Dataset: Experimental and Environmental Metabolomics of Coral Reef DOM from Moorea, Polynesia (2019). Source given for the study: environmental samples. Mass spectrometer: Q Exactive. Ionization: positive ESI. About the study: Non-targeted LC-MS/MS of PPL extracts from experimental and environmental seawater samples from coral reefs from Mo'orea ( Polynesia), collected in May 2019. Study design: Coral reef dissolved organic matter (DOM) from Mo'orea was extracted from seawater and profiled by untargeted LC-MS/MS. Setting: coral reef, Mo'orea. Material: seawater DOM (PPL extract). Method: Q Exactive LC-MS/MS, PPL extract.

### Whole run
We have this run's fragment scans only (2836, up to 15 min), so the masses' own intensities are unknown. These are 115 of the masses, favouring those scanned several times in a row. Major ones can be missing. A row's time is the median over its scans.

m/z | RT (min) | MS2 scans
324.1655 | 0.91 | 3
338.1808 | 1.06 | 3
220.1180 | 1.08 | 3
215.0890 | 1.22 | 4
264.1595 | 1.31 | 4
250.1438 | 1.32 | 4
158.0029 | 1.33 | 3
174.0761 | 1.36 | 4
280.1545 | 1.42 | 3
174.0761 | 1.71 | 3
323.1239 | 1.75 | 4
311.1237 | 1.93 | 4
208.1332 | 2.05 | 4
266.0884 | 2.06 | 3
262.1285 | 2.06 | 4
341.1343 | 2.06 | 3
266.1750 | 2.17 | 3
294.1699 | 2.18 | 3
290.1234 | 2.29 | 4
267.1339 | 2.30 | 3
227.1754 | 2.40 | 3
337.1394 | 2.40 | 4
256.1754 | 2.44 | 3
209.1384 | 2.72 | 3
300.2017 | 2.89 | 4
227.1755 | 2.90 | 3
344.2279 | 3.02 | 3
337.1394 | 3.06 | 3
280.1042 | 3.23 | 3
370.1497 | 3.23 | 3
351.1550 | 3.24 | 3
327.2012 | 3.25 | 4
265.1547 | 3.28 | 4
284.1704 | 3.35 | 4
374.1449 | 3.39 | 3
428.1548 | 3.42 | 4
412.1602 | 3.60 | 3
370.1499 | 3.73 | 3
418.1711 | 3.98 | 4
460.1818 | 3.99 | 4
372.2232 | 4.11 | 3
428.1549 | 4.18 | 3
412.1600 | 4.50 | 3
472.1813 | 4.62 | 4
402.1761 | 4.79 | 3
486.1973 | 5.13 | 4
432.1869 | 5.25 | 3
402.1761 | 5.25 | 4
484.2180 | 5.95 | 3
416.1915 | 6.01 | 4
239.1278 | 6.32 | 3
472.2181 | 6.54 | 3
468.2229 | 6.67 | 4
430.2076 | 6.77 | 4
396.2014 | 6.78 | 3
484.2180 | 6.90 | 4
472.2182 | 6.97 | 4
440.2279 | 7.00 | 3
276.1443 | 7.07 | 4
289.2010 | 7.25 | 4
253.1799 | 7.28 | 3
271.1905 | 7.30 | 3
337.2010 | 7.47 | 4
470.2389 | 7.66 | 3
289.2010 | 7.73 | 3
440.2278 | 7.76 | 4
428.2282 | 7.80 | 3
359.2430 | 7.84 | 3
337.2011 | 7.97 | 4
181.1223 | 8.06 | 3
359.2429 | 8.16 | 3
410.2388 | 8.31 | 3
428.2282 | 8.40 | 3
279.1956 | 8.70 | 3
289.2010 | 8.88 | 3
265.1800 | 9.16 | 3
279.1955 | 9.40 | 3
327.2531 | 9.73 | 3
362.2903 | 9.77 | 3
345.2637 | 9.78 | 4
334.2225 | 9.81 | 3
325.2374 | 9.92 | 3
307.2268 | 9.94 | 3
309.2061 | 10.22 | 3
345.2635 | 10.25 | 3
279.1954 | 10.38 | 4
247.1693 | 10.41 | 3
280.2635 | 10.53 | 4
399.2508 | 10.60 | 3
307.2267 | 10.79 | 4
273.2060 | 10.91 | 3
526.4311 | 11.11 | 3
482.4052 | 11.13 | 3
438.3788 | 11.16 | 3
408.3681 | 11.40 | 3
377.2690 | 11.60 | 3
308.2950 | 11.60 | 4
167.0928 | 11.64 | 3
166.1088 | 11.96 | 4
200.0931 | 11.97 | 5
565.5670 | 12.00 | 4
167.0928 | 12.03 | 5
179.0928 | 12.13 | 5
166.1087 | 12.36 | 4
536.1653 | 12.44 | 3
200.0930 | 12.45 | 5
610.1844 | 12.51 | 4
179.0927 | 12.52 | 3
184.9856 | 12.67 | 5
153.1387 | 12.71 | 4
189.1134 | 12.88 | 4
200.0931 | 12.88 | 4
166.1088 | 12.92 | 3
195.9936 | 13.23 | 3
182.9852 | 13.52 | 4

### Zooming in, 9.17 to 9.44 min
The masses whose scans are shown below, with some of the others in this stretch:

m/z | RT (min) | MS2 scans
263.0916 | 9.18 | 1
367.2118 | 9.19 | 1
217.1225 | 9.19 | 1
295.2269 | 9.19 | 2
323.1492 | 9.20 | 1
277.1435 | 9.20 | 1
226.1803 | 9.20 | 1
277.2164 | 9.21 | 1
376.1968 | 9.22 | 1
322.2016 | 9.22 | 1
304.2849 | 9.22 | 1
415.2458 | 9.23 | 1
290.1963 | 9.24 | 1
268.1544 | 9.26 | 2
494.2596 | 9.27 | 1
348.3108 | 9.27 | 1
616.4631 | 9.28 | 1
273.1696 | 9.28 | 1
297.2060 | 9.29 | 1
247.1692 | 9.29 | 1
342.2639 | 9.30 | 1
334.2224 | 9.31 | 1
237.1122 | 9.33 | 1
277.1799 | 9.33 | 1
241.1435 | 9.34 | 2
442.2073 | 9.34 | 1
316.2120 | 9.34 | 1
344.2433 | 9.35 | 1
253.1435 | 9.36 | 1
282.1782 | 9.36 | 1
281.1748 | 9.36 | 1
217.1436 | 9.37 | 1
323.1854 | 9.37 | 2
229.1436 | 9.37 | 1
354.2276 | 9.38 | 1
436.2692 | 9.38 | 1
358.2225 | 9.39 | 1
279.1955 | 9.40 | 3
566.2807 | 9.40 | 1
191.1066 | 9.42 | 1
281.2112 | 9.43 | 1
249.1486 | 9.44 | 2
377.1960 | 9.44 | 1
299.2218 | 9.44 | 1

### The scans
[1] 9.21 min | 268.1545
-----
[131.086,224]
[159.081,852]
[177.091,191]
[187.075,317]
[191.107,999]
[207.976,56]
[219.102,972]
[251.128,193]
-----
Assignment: Composition C14H22NO4+; not identified further.
Peak assignments:
  m/z 251.128 C14H19O4+ loss of NH3
  m/z 219.102 C13H15O3+
  m/z 191.107 C12H15O2+ loss of C2H7NO2
  m/z 187.075 C12H11O2+
  m/z 177.091 C11H13O2+ loss of C3H9NO2
  m/z 159.081 C11H11O+
  m/z 131.086 C10H11+

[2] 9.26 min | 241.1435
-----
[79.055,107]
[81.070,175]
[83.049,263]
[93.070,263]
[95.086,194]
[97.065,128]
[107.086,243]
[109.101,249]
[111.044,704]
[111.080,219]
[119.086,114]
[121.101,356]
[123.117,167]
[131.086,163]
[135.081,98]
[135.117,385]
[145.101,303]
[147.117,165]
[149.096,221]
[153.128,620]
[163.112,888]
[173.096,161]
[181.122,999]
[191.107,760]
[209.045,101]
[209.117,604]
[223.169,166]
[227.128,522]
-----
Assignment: C13H21O4+; most likely C13H20O4 as [M+H]+. No structure assigned.
Ranked candidates for C13H20O4 [M+H]+:
  methyl 7-(3-hydroxy-5-oxocyclopenten-1-yl)heptanoate, COC(=O)CCCCCCC1=CC(O)CC1=O (9%)
  methyl 7-(2,5-dioxocyclopentyl)heptanoate, COC(=O)CCCCCCC1C(=O)CCC1=O (9%)
  methyl 7-(2-methyl-5-oxo-2H-furan-4-yl)heptanoate, COC(=O)CCCCCCC1=CC(C)OC1=O (4%)
  methyl 7-(4-hydroxy-5-oxocyclopenten-1-yl)heptanoate, COC(=O)CCCCCCC1=CCC(O)C1=O (4%)
  none of these (74%)
Peak assignments:
  m/z 227.128 C12H19O4+ loss of CH2
  m/z 209.117 C12H17O3+ loss of CH4O
  m/z 191.107 C12H15O2+
  m/z 181.122 C11H17O2+ loss of C2H4O2
  m/z 173.096 C12H13O+
  m/z 163.112 C11H15O+ loss of C2H6O3
  m/z 153.128 C10H17O+ loss of C3H4O3
  m/z 149.096 C10H13O+ loss of C3H8O3
  m/z 147.117 C11H15+ loss of C2H6O4
  m/z 145.101 C11H13+
  m/z 135.117 C10H15+
  m/z 135.081 C9H11O+
  m/z 131.086 C10H11+
  m/z 123.117 C9H15+
  m/z 121.101 C9H13+
  m/z 119.086 C9H11+
  m/z 111.080 C7H11O+
  m/z 111.044 C6H7O2+
  m/z 109.101 C8H13+
  m/z 107.086 C8H11+
  m/z 97.065 C6H9O+
  m/z 95.086 C7H11+
  m/z 93.070 C7H9+
  m/z 83.049 C5H7O+
  m/z 81.070 C6H9+
  m/z 79.055 C6H7+

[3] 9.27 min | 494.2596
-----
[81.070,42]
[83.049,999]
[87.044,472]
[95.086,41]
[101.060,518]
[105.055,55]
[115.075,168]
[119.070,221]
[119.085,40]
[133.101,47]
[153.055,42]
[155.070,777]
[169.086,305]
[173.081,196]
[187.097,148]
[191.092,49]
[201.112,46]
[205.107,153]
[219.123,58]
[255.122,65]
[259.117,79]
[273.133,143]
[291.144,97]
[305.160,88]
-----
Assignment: C22H40NO11+; most likely C22H36O11 as [M+NH4]+. No structure assigned. Class: Carboxylic acids and derivatives.
Peak assignments:
  m/z 305.160 C14H25O7+
  m/z 291.144 C13H23O7+
  m/z 273.133 C13H21O6+
  m/z 259.117 C12H19O6+
  m/z 219.123 C10H19O5+
  m/z 205.107 C9H17O5+
  m/z 201.112 C10H17O4+
  m/z 191.092 C8H15O5+
  m/z 187.097 C9H15O4+
  m/z 173.081 C8H13O4+
  m/z 169.086 C9H13O3+
  m/z 155.070 C8H11O3+
  m/z 153.055 C8H9O3+
  m/z 133.101 C10H13+
  m/z 119.085 C9H11+
  m/z 119.070 C5H11O3+
  m/z 115.075 C6H11O2+
  m/z 105.055 C4H9O3+
  m/z 101.060 C5H9O2+
  m/z 95.086 C7H11+
  m/z 87.044 C4H7O2+
  m/z 83.049 C5H7O+
  m/z 81.070 C6H9+

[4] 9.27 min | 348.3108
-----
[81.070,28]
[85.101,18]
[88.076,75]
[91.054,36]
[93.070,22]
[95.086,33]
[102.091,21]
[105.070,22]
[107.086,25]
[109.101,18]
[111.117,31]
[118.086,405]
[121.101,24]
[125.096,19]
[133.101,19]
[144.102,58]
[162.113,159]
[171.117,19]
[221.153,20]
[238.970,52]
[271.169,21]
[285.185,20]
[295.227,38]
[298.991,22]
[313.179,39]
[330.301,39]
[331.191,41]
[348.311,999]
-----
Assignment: C19H42NO4+; most likely C19H41NO4 as [M+H]+. No structure assigned.
Ranked candidates for C19H41NO4 [M+H]+:
  1-[bis(2-hydroxyethyl)amino]-3-dodecoxypropan-2-ol, CCCCCCCCCCCCOCC(O)CN(CCO)CCO (47%)
  none of these (53%)
Peak assignments:
  m/z 348.311 C19H42NO4+ (precursor)
  m/z 330.301 C19H40NO3+ loss of H2O
  m/z 162.113 C7H16NO3+
  m/z 144.102 C7H14NO2+
  m/z 133.101 C10H13+
  m/z 125.096 C8H13O+
  m/z 121.101 C9H13+
  m/z 118.086 C5H12NO2+
  m/z 111.117 C8H15+
  m/z 109.101 C8H13+
  m/z 107.086 C8H11+
  m/z 105.070 C8H9+
  m/z 102.091 C5H12NO+
  m/z 95.086 C7H11+
  m/z 93.070 C7H9+
  m/z 91.054 C7H7+
  m/z 88.076 C4H10NO+
  m/z 85.101 C6H13+
  m/z 81.070 C6H9+

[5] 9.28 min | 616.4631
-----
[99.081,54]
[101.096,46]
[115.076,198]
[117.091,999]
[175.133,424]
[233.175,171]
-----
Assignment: [M+NH4]+ of C30H62O11: PPG (10), CC(O)COC(C)COC(C)COC(C)COC(C)COC(C)COC(C)COC(C)COC(C)COC(C)CO, or an isomer much like it.
Ranked candidates for C30H62O11 [M+NH4]+:
  PPG (10), CC(O)COC(C)COC(C)COC(C)COC(C)COC(C)COC(C)COC(C)COC(C)COC(C)CO (47%)
  CC(O)COC(C)COC(C)COC(C)COC(C)COCC(C)OCC(C)OCC(C)OCC(C)OCC(C)O (10%)
  none of these (43%)
Peak assignments:
  m/z 233.175 C12H25O4+
  m/z 175.133 C9H19O3+
  m/z 117.091 C6H13O2+
  m/z 115.076 C6H11O2+
  m/z 101.096 C6H13O+
  m/z 99.081 C6H11O+

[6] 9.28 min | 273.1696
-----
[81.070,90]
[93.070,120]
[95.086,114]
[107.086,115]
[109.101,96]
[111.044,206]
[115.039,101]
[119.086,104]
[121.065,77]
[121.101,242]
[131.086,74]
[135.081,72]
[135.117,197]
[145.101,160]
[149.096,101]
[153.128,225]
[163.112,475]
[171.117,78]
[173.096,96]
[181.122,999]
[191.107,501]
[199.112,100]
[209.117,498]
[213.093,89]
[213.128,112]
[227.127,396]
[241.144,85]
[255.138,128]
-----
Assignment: C14H25O5+; most likely C14H24O5 as [M+H]+. No structure assigned.
Peak assignments:
  m/z 241.144 C13H21O4+ loss of CH4O
  m/z 227.127 C12H19O4+ loss of C2H6O
  m/z 209.117 C12H17O3+
  m/z 191.107 C12H15O2+
  m/z 181.122 C11H17O2+ loss of C3H8O3
  m/z 173.096 C12H13O+
  m/z 171.117 C13H15+
  m/z 163.112 C11H15O+
  m/z 153.128 C10H17O+
  m/z 149.096 C10H13O+
  m/z 145.101 C11H13+
  m/z 135.117 C10H15+
  m/z 135.081 C9H11O+
  m/z 131.086 C10H11+
  m/z 121.101 C9H13+
  m/z 121.065 C8H9O+
  m/z 119.086 C9H11+
  m/z 115.039 C5H7O3+
  m/z 111.044 C6H7O2+
  m/z 109.101 C8H13+
  m/z 107.086 C8H11+
  m/z 95.086 C7H11+
  m/z 93.070 C7H9+
  m/z 81.070 C6H9+

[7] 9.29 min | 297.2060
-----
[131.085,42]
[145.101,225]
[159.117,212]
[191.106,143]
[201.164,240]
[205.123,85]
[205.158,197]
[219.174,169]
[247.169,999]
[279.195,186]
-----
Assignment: C17H29O4+; most likely C17H28O4 as [M+H]+. No structure assigned.
Peak assignments:
  m/z 279.195 C17H27O3+ loss of H2O
  m/z 247.169 C16H23O2+
  m/z 219.174 C15H23O+ loss of C2H6O3
  m/z 205.158 C14H21O+ loss of C3H8O3
  m/z 201.164 C15H21+
  m/z 159.117 C12H15+
  m/z 145.101 C11H13+
  m/z 131.085 C10H11+

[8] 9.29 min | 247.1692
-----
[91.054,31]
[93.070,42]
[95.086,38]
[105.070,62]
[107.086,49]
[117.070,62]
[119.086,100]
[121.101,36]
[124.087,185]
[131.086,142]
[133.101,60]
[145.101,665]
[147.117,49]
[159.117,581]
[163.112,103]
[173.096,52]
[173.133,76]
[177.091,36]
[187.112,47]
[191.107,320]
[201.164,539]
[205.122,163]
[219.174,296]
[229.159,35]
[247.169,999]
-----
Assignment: Composition C16H23O2+; not identified further.
Peak assignments:
  m/z 247.169 C16H23O2+ (precursor)
  m/z 229.159 C16H21O+ loss of H2O
  m/z 219.174 C15H23O+ loss of CO
  m/z 205.122 C13H17O2+ loss of C3H6
  m/z 201.164 C15H21+ loss of CH2O2
  m/z 191.107 C12H15O2+ loss of C4H8
  m/z 187.112 C13H15O+ loss of C3H8O
  m/z 177.091 C11H13O2+ loss of C5H10
  m/z 173.133 C13H17+ loss of C3H6O2
  m/z 173.096 C12H13O+ loss of C4H10O
  m/z 163.112 C11H15O+ loss of C5H8O
  m/z 159.117 C12H15+ loss of C4H8O2
  m/z 147.117 C11H15+
  m/z 145.101 C11H13+
  m/z 133.101 C10H13+
  m/z 131.086 C10H11+
  m/z 121.101 C9H13+
  m/z 119.086 C9H11+
  m/z 117.070 C9H9+
  m/z 107.086 C8H11+
  m/z 105.070 C8H9+
  m/z 95.086 C7H11+
  m/z 93.070 C7H9+
  m/z 91.054 C7H7+

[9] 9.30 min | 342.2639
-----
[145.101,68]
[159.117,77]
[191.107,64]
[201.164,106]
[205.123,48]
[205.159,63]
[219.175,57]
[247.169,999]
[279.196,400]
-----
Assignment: C19H36NO4+; most likely C19H32O4 as [M+NH4]+. No structure assigned.
Peak assignments:
  m/z 279.196 C17H27O3+
  m/z 247.169 C16H23O2+
  m/z 159.117 C12H15+
  m/z 145.101 C11H13+

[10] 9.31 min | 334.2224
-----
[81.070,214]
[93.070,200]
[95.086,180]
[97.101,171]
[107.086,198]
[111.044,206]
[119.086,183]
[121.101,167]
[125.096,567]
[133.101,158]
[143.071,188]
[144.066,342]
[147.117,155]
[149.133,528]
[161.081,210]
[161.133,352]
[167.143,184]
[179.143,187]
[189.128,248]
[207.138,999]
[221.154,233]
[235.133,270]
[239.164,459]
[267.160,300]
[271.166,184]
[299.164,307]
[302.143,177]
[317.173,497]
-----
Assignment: Composition C16H32NO6+; not identified further.
Peak assignments:
  m/z 267.160 C15H23O4+
  m/z 239.164 C14H23O3+
  m/z 235.133 C14H19O3+
  m/z 221.154 C14H21O2+
  m/z 207.138 C13H19O2+
  m/z 189.128 C13H17O+
  m/z 179.143 C12H19O+
  m/z 167.143 C11H19O+
  m/z 161.133 C12H17+
  m/z 161.081 C7H13O4+
  m/z 149.133 C11H17+
  m/z 147.117 C11H15+
  m/z 143.071 C7H11O3+
  m/z 133.101 C10H13+
  m/z 125.096 C8H13O+
  m/z 121.101 C9H13+
  m/z 119.086 C9H11+
  m/z 111.044 C6H7O2+
  m/z 107.086 C8H11+
  m/z 97.101 C7H13+
  m/z 95.086 C7H11+
  m/z 93.070 C7H9+
  m/z 81.070 C6H9+

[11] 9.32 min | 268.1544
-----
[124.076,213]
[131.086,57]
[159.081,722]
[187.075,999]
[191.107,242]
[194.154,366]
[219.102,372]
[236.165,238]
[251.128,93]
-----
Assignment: Composition C14H22NO4+; not identified further.
Peak assignments:
  m/z 251.128 C14H19O4+ loss of NH3
  m/z 219.102 C13H15O3+
  m/z 194.154 C12H20NO+ loss of C2H2O3
  m/z 191.107 C12H15O2+ loss of C2H7NO2
  m/z 187.075 C12H11O2+
  m/z 159.081 C11H11O+
  m/z 131.086 C10H11+

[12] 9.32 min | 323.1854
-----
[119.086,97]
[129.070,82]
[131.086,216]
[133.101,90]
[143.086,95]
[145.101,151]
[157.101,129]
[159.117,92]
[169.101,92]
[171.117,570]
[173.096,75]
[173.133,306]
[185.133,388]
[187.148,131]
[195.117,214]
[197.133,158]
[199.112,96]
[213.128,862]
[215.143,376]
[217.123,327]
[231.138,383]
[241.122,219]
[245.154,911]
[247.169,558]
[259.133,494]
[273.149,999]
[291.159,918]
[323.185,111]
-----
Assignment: C18H27O5+; most likely C18H26O5 as [M+H]+. No structure assigned.
Peak assignments:
  m/z 323.185 C18H27O5+ (precursor)
  m/z 291.159 C17H23O4+ loss of CH4O
  m/z 273.149 C17H21O3+
  m/z 259.133 C16H19O3+
  m/z 247.169 C16H23O2+ loss of C2H4O3
  m/z 245.154 C16H21O2+ loss of C2H6O3
  m/z 241.122 C16H17O2+
  m/z 231.138 C15H19O2+ loss of C3H8O3
  m/z 217.123 C14H17O2+
  m/z 215.143 C15H19O+
  m/z 213.128 C15H17O+
  m/z 197.133 C15H17+
  m/z 195.117 C15H15+
  m/z 187.148 C14H19+
  m/z 185.133 C14H17+
  m/z 173.133 C13H17+
  m/z 173.096 C12H13O+
  m/z 171.117 C13H15+
  m/z 169.101 C13H13+
  m/z 159.117 C12H15+
  m/z 157.101 C12H13+
  m/z 145.101 C11H13+
  m/z 143.086 C11H11+
  m/z 133.101 C10H13+
  m/z 131.086 C10H11+
  m/z 129.070 C10H9+
  m/z 119.086 C9H11+

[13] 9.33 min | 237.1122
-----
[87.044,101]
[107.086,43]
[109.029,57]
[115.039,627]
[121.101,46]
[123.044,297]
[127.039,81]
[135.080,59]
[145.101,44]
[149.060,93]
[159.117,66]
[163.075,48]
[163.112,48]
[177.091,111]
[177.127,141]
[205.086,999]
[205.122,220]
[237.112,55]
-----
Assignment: C13H17O4+; most likely C13H16O4 as [M+H]+. No structure assigned.
Peak assignments:
  m/z 237.112 C13H17O4+ (precursor)
  m/z 205.086 C12H13O3+ loss of CH4O
  m/z 177.091 C11H13O2+ loss of C2H4O2
  m/z 163.112 C11H15O+ loss of C2H2O3
  m/z 163.075 C10H11O2+ loss of C3H6O2
  m/z 159.117 C12H15+ loss of CH2O4
  m/z 149.060 C9H9O2+ loss of C4H8O2
  m/z 145.101 C11H13+ loss of C2H4O4
  m/z 135.080 C9H11O+
  m/z 127.039 C6H7O3+
  m/z 123.044 C7H7O2+
  m/z 121.101 C9H13+
  m/z 115.039 C5H7O3+
  m/z 109.029 C6H5O2+
  m/z 107.086 C8H11+
  m/z 87.044 C4H7O2+

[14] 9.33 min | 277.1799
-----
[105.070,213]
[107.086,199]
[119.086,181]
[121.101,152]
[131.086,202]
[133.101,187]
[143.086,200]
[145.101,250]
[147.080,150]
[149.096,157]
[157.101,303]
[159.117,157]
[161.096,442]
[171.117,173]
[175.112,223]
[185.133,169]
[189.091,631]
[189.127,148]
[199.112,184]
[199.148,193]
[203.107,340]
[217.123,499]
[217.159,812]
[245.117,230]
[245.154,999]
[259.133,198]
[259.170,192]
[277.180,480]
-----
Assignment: Composition C17H25O3+; not identified further.
Peak assignments:
  m/z 277.180 C17H25O3+ (precursor)
  m/z 259.170 C17H23O2+ loss of H2O
  m/z 245.154 C16H21O2+ loss of CH4O
  m/z 217.159 C15H21O+ loss of C2H4O2
  m/z 217.123 C14H17O2+ loss of C3H8O
  m/z 203.107 C13H15O2+ loss of C4H10O
  m/z 199.148 C15H19+ loss of C2H6O3
  m/z 199.112 C14H15O+
  m/z 189.127 C13H17O+ loss of C4H8O2
  m/z 189.091 C12H13O2+ loss of C5H12O
  m/z 185.133 C14H17+ loss of C3H8O3
  m/z 175.112 C12H15O+
  m/z 171.117 C13H15+
  m/z 161.096 C11H13O+
  m/z 159.117 C12H15+
  m/z 157.101 C12H13+
  m/z 149.096 C10H13O+
  m/z 147.080 C10H11O+
  m/z 145.101 C11H13+
  m/z 143.086 C11H11+
  m/z 133.101 C10H13+
  m/z 131.086 C10H11+
  m/z 121.101 C9H13+
  m/z 119.086 C9H11+
  m/z 107.086 C8H11+
  m/z 105.070 C8H9+

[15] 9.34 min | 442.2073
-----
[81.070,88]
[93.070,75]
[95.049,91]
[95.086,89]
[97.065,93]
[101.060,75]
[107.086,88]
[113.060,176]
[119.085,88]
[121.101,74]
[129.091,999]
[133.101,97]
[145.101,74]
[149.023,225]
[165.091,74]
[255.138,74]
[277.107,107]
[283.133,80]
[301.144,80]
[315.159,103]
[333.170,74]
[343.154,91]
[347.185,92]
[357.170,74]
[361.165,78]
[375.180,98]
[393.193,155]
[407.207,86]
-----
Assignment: Tentative composition C21H32NO9+.
Peak assignments:
  m/z 361.165 C20H25O6+
  m/z 347.185 C20H27O5+ loss of CH5NO4
  m/z 343.154 C20H23O5+
  m/z 333.170 C19H25O5+
  m/z 315.159 C19H23O4+
  m/z 301.144 C18H21O4+
  m/z 283.133 C18H19O3+
  m/z 277.107 C15H17O5+
  m/z 165.091 C10H13O2+
  m/z 149.023 C8H5O3+
  m/z 145.101 C11H13+
  m/z 133.101 C10H13+
  m/z 129.091 C7H13O2+
  m/z 121.101 C9H13+
  m/z 119.085 C9H11+
  m/z 113.060 C6H9O2+
  m/z 107.086 C8H11+
  m/z 101.060 C5H9O2+
  m/z 97.065 C6H9O+
  m/z 95.086 C7H11+
  m/z 95.049 C6H7O+
  m/z 93.070 C7H9+
  m/z 81.070 C6H9+

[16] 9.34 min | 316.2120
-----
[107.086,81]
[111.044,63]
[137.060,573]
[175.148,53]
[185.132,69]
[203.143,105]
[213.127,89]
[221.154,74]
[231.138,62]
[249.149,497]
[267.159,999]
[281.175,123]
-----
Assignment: C16H30NO5+; most likely C16H26O5 as [M+NH4]+. No structure assigned.
Ranked candidates for C16H26O5 [M+NH4]+:
  9-(2-methoxy-3,4-dimethyl-5-oxofuran-2-yl)nonanoic acid, COC1(CCCCCCCCC(=O)O)OC(=O)C(C)=C1C (in silico) (10%)
  none of these (90%)
Peak assignments:
  m/z 281.175 C16H25O4+ loss of H2O + NH3
  m/z 267.159 C15H23O4+
  m/z 249.149 C15H21O3+
  m/z 231.138 C15H19O2+
  m/z 221.154 C14H21O2+
  m/z 213.127 C15H17O+
  m/z 203.143 C14H19O+
  m/z 185.132 C14H17+
  m/z 175.148 C13H19+
  m/z 137.060 C8H9O2+
  m/z 111.044 C6H7O2+
  m/z 107.086 C8H11+

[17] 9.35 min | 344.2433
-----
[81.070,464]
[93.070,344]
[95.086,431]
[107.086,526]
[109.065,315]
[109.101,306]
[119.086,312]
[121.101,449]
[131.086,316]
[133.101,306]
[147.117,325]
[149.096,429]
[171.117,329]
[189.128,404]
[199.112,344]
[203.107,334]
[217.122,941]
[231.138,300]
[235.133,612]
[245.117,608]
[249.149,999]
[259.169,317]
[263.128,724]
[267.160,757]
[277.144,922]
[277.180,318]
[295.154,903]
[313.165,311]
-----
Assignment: Tentative composition C18H34NO5+.
Peak assignments:
  m/z 277.180 C17H25O3+
  m/z 267.160 C15H23O4+
  m/z 259.169 C17H23O2+
  m/z 249.149 C15H21O3+
  m/z 231.138 C15H19O2+
  m/z 189.128 C13H17O+
  m/z 171.117 C13H15+
  m/z 149.096 C10H13O+
  m/z 147.117 C11H15+
  m/z 133.101 C10H13+
  m/z 131.086 C10H11+
  m/z 121.101 C9H13+
  m/z 119.086 C9H11+
  m/z 109.101 C8H13+
  m/z 109.065 C7H9O+
  m/z 107.086 C8H11+
  m/z 95.086 C7H11+
  m/z 93.070 C7H9+
  m/z 81.070 C6H9+

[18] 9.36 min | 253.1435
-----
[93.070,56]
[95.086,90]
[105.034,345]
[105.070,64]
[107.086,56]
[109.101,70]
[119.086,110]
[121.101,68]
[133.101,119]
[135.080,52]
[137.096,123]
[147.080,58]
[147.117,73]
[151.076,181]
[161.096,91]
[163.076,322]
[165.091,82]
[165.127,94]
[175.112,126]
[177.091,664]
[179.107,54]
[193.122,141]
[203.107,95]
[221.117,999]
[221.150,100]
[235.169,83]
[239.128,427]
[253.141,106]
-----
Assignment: C14H21O4+; most likely C14H20O4 as [M+H]+. No structure assigned.
Peak assignments:
  m/z 253.141 C14H21O4+ (precursor)
  m/z 239.128 C13H19O4+ loss of CH2
  m/z 221.117 C13H17O3+ loss of CH4O
  m/z 203.107 C13H15O2+
  m/z 193.122 C12H17O2+ loss of C2H4O2
  m/z 179.107 C11H15O2+ loss of C3H6O2
  m/z 177.091 C11H13O2+ loss of C3H8O2
  m/z 175.112 C12H15O+ loss of C2H6O3
  m/z 165.127 C11H17O+ loss of C3H4O3
  m/z 165.091 C10H13O2+ loss of C4H8O2
  m/z 163.076 C10H11O2+ loss of C4H10O2
  m/z 161.096 C11H13O+ loss of C3H8O3
  m/z 151.076 C9H11O2+
  m/z 147.117 C11H15+
  m/z 147.080 C10H11O+
  m/z 137.096 C9H13O+
  m/z 135.080 C9H11O+
  m/z 133.101 C10H13+
  m/z 121.101 C9H13+
  m/z 119.086 C9H11+
  m/z 109.101 C8H13+
  m/z 107.086 C8H11+
  m/z 105.070 C8H9+
  m/z 105.034 C7H5O+
  m/z 95.086 C7H11+
  m/z 93.070 C7H9+

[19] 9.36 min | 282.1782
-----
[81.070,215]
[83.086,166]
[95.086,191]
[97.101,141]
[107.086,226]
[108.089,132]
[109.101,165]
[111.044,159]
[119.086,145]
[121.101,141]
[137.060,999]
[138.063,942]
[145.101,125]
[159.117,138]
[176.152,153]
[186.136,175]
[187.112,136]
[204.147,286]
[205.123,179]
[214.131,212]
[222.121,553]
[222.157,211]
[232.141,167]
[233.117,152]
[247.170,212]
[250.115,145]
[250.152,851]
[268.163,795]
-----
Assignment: Precursor loses CH4O to 250.152, C2H4O2 to 222.157. By mass alone: 109.101 C8H13+, 97.101 C7H13+, 95.086 C7H11+, 83.086 C6H11+, 81.070 C6H9+.

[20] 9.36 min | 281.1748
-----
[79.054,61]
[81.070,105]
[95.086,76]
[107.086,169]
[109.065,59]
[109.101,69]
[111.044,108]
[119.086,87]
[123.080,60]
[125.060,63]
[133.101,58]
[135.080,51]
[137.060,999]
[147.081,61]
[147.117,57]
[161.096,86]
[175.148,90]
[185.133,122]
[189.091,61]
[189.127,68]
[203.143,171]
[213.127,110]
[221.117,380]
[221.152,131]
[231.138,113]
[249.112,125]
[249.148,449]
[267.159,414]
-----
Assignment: Appears at about the same time as scan 16, and together they fit one molecule, C16H26O5, as [M+NH4]+ there and [M+H-H2O]+ here. The ion is then C16H25O4+.
Peak assignments:
  m/z 267.159 C15H23O4+ loss of CH2
  m/z 249.148 C15H21O3+ loss of CH4O
  m/z 231.138 C15H19O2+
  m/z 221.117 C13H17O3+ loss of C3H8O
  m/z 213.127 C15H17O+
  m/z 203.143 C14H19O+ loss of C2H6O3
  m/z 189.127 C13H17O+ loss of C3H8O3
  m/z 185.133 C14H17+
  m/z 175.148 C13H19+
  m/z 161.096 C11H13O+
  m/z 147.117 C11H15+
  m/z 147.081 C10H11O+
  m/z 137.060 C8H9O2+
  m/z 135.080 C9H11O+
  m/z 133.101 C10H13+
  m/z 125.060 C7H9O2+
  m/z 123.080 C8H11O+
  m/z 119.086 C9H11+
  m/z 111.044 C6H7O2+
  m/z 109.101 C8H13+
  m/z 109.065 C7H9O+
  m/z 107.086 C8H11+
  m/z 95.086 C7H11+
  m/z 81.070 C6H9+
  m/z 79.054 C6H7+

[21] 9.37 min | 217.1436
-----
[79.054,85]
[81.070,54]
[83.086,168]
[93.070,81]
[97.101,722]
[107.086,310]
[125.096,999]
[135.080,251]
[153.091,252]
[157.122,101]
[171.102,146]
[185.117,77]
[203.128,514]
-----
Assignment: Likely Dimethyl azelate, COC(=O)CCCCCCCC(=O)OC (C11H20O4, [M+H]+).
Ranked candidates for C11H20O4 [M+H]+:
  Dimethyl azelate, COC(=O)CCCCCCCC(=O)OC (71%)
  10-Methoxy-10-oxodecanoic acid, COC(=O)CCCCCCCCC(=O)O (4%)
  none of these (25%)
Peak assignments:
  m/z 203.128 C10H19O4+ loss of CH2
  m/z 185.117 C10H17O3+ loss of CH4O
  m/z 171.102 C9H15O3+ loss of C2H6O
  m/z 157.122 C9H17O2+ (piece *CCCCCCCC(=O)OC)
  m/z 153.091 C9H13O2+
  m/z 135.080 C9H11O+
  m/z 125.096 C8H13O+ loss of C3H8O3
  m/z 107.086 C8H11+
  m/z 97.101 C7H13+
  m/z 93.070 C7H9+
  m/z 83.086 C6H11+
  m/z 81.070 C6H9+
  m/z 79.054 C6H7+

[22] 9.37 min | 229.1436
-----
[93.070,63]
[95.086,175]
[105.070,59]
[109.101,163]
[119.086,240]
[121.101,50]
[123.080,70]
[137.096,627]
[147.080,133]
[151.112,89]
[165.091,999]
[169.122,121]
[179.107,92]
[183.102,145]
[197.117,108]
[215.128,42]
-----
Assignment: C12H21O4+; most likely C12H20O4 as [M+H]+. No structure assigned.
Peak assignments:
  m/z 215.128 C11H19O4+ loss of CH2
  m/z 197.117 C11H17O3+ loss of CH4O
  m/z 183.102 C10H15O3+ loss of C2H6O
  m/z 179.107 C11H15O2+
  m/z 169.122 C10H17O2+ loss of C2H4O2
  m/z 165.091 C10H13O2+
  m/z 151.112 C10H15O+ loss of C2H6O3
  m/z 147.080 C10H11O+
  m/z 137.096 C9H13O+ loss of C3H8O3
  m/z 123.080 C8H11O+
  m/z 121.101 C9H13+
  m/z 119.086 C9H11+
  m/z 109.101 C8H13+
  m/z 105.070 C8H9+
  m/z 95.086 C7H11+
  m/z 93.070 C7H9+

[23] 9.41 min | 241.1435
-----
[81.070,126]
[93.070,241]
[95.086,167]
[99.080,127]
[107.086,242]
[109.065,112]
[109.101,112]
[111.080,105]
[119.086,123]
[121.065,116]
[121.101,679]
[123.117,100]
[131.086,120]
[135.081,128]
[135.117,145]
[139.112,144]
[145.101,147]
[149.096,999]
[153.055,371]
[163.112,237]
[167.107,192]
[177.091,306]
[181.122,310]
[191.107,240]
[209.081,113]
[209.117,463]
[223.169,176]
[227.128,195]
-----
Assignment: Composition C13H21O4+; not identified further.
Peak assignments:
  m/z 227.128 C12H19O4+ loss of CH2
  m/z 209.117 C12H17O3+ loss of CH4O
  m/z 191.107 C12H15O2+
  m/z 181.122 C11H17O2+ loss of C2H4O2
  m/z 177.091 C11H13O2+
  m/z 167.107 C10H15O2+ loss of C3H6O2
  m/z 163.112 C11H15O+ loss of C2H6O3
  m/z 153.055 C8H9O3+ loss of C5H12O
  m/z 149.096 C10H13O+ loss of C3H8O3
  m/z 145.101 C11H13+
  m/z 139.112 C9H15O+
  m/z 135.117 C10H15+
  m/z 135.081 C9H11O+
  m/z 131.086 C10H11+
  m/z 123.117 C9H15+
  m/z 121.101 C9H13+
  m/z 121.065 C8H9O+
  m/z 119.086 C9H11+
  m/z 111.080 C7H11O+
  m/z 109.101 C8H13+
  m/z 109.065 C7H9O+
  m/z 107.086 C8H11+
  m/z 99.080 C6H11O+
  m/z 95.086 C7H11+
  m/z 93.070 C7H9+
  m/z 81.070 C6H9+

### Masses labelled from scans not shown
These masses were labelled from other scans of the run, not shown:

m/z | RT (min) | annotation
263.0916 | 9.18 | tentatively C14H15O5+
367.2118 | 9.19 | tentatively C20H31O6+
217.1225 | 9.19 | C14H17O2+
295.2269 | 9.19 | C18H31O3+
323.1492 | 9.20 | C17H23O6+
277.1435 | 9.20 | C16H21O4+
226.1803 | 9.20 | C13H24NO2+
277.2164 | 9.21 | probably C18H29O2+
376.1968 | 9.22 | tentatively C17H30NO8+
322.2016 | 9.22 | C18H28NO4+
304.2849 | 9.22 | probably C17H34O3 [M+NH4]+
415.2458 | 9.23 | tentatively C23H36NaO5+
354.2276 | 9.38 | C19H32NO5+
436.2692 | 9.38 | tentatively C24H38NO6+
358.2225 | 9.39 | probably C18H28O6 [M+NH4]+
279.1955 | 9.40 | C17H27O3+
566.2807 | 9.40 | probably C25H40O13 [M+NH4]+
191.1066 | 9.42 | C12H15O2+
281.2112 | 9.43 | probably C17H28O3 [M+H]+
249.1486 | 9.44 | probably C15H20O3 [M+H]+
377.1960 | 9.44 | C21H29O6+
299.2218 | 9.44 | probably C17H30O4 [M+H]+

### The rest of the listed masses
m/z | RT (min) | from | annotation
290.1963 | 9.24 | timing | probably [M+NH4]+ of the molecule that gives 273.1696 (C14H24O5)
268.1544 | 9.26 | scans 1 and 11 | C14H22NO4+
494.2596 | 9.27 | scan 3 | probably C22H36O11 [M+NH4]+
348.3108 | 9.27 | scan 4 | probably C19H41NO4 [M+H]+
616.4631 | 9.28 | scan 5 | PPG (10) or an isomer, C30H62O11 [M+NH4]+, usually a lab contaminant
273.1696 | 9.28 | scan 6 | probably C14H24O5 [M+H]+
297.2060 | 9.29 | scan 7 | probably C17H28O4 [M+H]+
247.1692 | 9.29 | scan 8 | C16H23O2+
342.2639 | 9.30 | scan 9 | probably C19H32O4 [M+NH4]+
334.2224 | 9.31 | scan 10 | C16H32NO6+
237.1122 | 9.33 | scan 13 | probably C13H16O4 [M+H]+
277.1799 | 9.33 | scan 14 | C17H25O3+
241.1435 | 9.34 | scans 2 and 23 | probably C13H20O4 [M+H]+
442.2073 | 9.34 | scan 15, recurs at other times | tentatively C21H32NO9+ (perhaps background, or a peak's tail)
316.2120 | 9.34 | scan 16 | probably C16H26O5 [M+NH4]+
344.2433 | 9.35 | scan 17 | tentatively C18H34NO5+
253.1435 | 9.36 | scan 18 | probably C14H20O4 [M+H]+
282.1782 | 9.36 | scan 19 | unassigned
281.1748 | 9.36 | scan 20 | probably C16H24O4 [M+H]+
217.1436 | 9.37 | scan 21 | likely Dimethyl azelate, C11H20O4 [M+H]+
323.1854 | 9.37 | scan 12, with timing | probably [M+H-H2O]+ of the molecule that gives 358.2225 (C18H28O6)
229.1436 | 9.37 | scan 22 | probably C12H20O4 [M+H]+

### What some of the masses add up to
- At 9.28 min, 2 masses probably come from one molecule, C14H24O5: 273.1696 [M+H]+ and 290.1963 [M+NH4]+.
- At 9.39 min, 2 masses probably come from one molecule, C18H28O6: 358.2225 [M+NH4]+ and 323.1854 [M+H-H2O]+.